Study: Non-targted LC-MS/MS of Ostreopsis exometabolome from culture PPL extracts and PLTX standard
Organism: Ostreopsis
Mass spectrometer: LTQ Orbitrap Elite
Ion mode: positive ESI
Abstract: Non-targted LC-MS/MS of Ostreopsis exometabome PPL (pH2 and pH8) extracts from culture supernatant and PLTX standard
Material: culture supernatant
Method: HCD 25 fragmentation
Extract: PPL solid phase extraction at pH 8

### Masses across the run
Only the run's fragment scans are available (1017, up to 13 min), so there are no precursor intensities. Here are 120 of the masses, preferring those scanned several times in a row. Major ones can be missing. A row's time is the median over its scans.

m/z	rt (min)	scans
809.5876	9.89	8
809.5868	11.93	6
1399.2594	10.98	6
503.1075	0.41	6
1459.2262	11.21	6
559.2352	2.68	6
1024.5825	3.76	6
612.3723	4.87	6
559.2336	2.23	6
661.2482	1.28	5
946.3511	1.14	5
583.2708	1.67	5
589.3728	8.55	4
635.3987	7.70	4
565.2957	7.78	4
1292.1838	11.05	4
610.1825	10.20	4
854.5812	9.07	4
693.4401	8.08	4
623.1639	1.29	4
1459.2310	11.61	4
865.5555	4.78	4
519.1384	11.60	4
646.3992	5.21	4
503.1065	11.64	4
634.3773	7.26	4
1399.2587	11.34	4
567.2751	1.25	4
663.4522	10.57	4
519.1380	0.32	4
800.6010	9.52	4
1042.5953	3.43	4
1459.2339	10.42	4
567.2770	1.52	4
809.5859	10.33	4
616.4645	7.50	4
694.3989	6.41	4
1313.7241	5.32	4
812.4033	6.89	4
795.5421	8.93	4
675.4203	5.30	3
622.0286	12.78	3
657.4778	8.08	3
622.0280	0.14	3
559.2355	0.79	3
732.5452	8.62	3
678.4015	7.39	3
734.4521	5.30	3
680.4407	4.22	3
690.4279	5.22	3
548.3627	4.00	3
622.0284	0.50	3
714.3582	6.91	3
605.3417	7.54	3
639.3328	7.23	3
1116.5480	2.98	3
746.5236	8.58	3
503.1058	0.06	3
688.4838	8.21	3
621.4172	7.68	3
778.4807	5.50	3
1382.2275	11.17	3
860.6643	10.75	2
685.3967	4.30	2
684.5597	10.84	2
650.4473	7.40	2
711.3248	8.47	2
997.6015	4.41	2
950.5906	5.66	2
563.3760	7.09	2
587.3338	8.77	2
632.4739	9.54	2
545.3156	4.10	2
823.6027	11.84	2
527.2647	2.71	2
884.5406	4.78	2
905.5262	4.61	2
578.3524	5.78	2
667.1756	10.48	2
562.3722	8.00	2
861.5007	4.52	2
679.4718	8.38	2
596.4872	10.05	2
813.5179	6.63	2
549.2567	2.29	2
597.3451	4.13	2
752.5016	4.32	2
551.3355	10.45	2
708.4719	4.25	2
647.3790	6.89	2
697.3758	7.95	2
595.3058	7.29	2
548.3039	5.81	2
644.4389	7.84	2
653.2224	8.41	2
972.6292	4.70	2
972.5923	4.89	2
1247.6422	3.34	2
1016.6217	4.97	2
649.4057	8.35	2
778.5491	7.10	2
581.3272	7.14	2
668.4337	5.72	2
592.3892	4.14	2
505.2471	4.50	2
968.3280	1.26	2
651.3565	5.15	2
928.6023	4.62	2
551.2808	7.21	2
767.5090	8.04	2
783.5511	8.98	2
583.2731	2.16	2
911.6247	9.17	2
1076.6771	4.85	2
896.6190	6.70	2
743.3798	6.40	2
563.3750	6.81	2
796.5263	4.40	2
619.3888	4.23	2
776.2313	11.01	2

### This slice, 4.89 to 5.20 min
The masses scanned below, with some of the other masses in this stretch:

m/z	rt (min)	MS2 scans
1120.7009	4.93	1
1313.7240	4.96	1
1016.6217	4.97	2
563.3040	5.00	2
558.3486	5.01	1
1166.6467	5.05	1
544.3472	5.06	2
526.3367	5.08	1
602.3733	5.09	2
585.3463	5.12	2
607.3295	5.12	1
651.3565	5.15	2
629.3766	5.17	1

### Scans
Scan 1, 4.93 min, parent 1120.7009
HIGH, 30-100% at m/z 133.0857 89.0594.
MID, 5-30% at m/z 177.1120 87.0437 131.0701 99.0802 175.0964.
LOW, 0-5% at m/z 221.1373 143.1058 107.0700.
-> Small ions: 131.0701 C6H11O3+, 89.0594 C4H9O2+, 87.0437 C4H7O2+. Possible markers: 89.0594 (polyethylene glycol unit). No formula scored well. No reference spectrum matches.

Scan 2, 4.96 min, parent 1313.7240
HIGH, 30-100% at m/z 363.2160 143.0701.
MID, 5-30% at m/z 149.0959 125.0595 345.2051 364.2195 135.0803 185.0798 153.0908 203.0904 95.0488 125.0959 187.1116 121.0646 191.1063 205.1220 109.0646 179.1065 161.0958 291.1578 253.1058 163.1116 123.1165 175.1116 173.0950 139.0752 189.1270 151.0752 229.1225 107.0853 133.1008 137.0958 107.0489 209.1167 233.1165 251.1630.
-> Small ions: 149.0959 C10H13O+, 143.0701 C7H11O3+, 135.0803 C9H11O+, 125.0959 C8H13O+, 125.0595 C7H9O2+. No formula scored well. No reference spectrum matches.

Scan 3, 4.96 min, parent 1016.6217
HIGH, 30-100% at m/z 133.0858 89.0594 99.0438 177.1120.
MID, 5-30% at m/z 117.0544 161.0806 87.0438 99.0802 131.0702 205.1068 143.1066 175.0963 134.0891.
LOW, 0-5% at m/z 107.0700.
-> Small ions: 143.1066 C8H15O2+, 131.0702 C6H11O3+, 117.0544 C5H9O3+, 89.0594 C4H9O2+, 87.0438 C4H7O2+. Possible markers: 89.0594 (polyethylene glycol unit). No formula scored well. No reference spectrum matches.

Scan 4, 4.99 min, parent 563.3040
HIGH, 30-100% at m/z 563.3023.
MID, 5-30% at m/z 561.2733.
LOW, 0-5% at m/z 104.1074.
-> The ion is C25H48NaO12+. This ion alone may not settle the call.

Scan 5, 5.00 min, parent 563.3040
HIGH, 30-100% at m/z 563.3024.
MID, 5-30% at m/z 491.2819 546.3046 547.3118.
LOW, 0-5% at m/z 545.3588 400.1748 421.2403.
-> The ion is C25H48NaO12+. This ion alone may not settle the call.

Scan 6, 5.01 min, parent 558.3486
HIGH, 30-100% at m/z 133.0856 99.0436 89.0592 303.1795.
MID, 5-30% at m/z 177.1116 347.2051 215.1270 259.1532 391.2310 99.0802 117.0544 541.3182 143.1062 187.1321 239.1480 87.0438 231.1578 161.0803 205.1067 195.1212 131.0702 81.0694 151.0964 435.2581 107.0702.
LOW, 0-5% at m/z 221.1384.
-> Ion C25H52NO12+, likely [M+NH4]+ of C25H48O12; structure open. Estimated probability 0.96.

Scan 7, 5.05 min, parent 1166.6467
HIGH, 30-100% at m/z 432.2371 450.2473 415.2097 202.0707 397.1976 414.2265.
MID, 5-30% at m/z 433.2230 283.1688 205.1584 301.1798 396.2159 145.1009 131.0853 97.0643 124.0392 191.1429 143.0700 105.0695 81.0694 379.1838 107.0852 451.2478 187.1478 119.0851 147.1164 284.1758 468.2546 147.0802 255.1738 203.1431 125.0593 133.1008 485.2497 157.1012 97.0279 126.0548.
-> Small ions: 145.1009 C11H13+, 143.0700 C7H11O3+, 131.0853 C10H11+, 124.0392 C6H6NO2+, 105.0695 C8H9+. No formula scored well. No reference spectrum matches.

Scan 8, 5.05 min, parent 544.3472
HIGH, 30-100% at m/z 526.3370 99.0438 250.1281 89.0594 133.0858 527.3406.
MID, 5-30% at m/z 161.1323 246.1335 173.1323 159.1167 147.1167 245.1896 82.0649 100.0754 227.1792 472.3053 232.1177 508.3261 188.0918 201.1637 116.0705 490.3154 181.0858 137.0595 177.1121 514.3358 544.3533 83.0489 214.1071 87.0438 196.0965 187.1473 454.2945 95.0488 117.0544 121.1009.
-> Tentative composition C28H50NO9+. This ion alone may not settle the call. Estimated probability 0.80.

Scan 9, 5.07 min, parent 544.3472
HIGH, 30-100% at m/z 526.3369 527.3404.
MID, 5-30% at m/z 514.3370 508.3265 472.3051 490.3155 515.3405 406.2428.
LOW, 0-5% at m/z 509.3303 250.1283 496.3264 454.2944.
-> Mass differences fit H2O to 526.3369, CH2O to 514.3370, 2 H2O to 508.3265. Tentative composition C28H50NO9+. Estimated probability 0.51.

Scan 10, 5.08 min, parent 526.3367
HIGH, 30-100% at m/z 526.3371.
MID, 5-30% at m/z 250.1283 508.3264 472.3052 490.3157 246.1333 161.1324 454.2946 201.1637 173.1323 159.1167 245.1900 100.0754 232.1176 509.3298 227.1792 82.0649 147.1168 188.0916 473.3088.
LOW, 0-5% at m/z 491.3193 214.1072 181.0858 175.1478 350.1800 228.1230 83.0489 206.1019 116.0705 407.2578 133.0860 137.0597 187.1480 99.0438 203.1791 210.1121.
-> Fragment formulas: 508.3264 C28H46NO7+, 472.3052 C28H42NO5+, 250.1283 C10H20NO6+. Tentative composition C28H48NO8+. Estimated probability 0.85.

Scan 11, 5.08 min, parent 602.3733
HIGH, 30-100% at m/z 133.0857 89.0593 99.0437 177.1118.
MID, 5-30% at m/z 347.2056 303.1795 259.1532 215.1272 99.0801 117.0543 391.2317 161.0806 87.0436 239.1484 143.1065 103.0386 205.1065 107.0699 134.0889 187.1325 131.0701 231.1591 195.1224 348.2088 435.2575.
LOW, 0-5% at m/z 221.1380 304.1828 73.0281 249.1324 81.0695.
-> Assigned product ions: 303.1795 C15H27O6+, 177.1118 C8H17O4+, 99.0437 C5H7O2+, 89.0593 C4H9O2+. Ion C27H56NO13+, likely [M+NH4]+ of C27H52O13; structure open. Estimated probability 0.97.

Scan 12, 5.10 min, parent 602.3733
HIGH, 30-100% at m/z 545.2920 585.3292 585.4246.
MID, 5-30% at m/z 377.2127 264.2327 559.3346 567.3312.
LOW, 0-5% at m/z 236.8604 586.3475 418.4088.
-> The ion is C27H56NO13+. This scan alone may not settle the call. Some main peaks are unassigned, so the spectrum may be mixed.

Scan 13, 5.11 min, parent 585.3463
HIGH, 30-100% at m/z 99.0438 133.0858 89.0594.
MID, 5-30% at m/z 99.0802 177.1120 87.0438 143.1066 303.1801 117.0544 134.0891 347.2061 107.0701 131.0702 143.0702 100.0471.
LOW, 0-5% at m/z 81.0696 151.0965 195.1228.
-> Comes out with scan 11, and the two masses fit one molecule, C27H52O13, as [M+NH4]+ there and [M+H]+ here. That would make the ion C27H53O13+.

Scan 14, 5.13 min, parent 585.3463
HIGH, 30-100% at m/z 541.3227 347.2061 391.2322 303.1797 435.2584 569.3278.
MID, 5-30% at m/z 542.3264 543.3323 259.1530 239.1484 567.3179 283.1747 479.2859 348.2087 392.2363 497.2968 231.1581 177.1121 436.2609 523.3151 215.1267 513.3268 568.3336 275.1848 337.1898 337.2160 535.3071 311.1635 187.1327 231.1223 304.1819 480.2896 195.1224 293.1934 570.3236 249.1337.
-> Elutes with scan 11, and the two masses fit one molecule, C27H52O13, as [M+NH4]+ there and [M+H]+ here. The ion is then C27H53O13+.

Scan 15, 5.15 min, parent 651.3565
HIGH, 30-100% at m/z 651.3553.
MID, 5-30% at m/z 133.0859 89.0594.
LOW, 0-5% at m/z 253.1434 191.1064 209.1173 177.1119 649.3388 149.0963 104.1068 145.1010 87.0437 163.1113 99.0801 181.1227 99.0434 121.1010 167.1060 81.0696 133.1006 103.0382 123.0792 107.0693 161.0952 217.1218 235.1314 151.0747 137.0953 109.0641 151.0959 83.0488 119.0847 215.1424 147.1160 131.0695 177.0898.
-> Ion C29H56NaO14+, likely [M+Na]+ of C29H56O14; structure open. This ion alone may not settle the call. Estimated probability 0.92.

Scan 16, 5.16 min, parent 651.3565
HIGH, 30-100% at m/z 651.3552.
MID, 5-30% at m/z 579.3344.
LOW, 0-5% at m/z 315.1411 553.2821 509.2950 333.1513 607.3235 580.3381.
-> Ion C29H56NaO14+, likely [M+Na]+ of C29H56O14; structure open. This ion alone may not settle the call. Estimated probability 0.92.

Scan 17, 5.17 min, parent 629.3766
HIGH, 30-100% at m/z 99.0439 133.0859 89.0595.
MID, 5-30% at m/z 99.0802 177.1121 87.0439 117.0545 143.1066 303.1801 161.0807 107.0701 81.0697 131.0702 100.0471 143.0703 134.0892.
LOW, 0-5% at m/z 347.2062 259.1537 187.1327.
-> Elutes with scan 15, and the two masses fit one molecule, C29H56O14, as [M+Na]+ there and [M+H]+ here. So this ion is probably C29H57O14+.

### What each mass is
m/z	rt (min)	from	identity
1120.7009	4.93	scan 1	unlabelled
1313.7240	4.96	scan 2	unlabelled
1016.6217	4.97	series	probably an ethoxylated polymer, in a series 44.026 Da apart in neutral mass
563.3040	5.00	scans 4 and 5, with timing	probably [M+Na]+ of the molecule that gives 558.3486 (C25H48O12), in a PEG-type series, so probably a contaminant
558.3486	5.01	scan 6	probably C25H48O12 [M+NH4]+, in a PEG-type series, so probably a contaminant
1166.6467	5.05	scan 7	unlabelled
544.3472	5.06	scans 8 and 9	tentatively C28H50NO9+
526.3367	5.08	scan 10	tentatively C28H48NO8+
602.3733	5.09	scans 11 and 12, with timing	probably [M+NH4]+ of the molecule that gives 585.3463 (C27H52O13)
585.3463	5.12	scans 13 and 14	probably C27H52O13 [M+H]+
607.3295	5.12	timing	probably [M+Na]+ of the molecule that gives 585.3463 (C27H52O13)
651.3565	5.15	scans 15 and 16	probably C29H56O14 [M+Na]+, in a PEG-type series, so probably a contaminant
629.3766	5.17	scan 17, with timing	probably [M+H]+ of the molecule that gives 651.3565 (C29H56O14), in a PEG-type series, so probably a contaminant

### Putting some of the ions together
- At 5.01 min, 2 masses probably come from one molecule, C25H48O12, in a PEG-type series, so probably a contaminant: 558.3486 [M+NH4]+ and 563.3040 [M+Na]+.
- At 5.12 min, 3 masses probably come from one molecule, C27H52O13: 585.3463 [M+H]+, 607.3295 [M+Na]+ and 602.3733 [M+NH4]+.
- At 5.15 min, 2 masses probably come from one molecule, C29H56O14, in a PEG-type series, so probably a contaminant: 651.3565 [M+Na]+ and 629.3766 [M+H]+.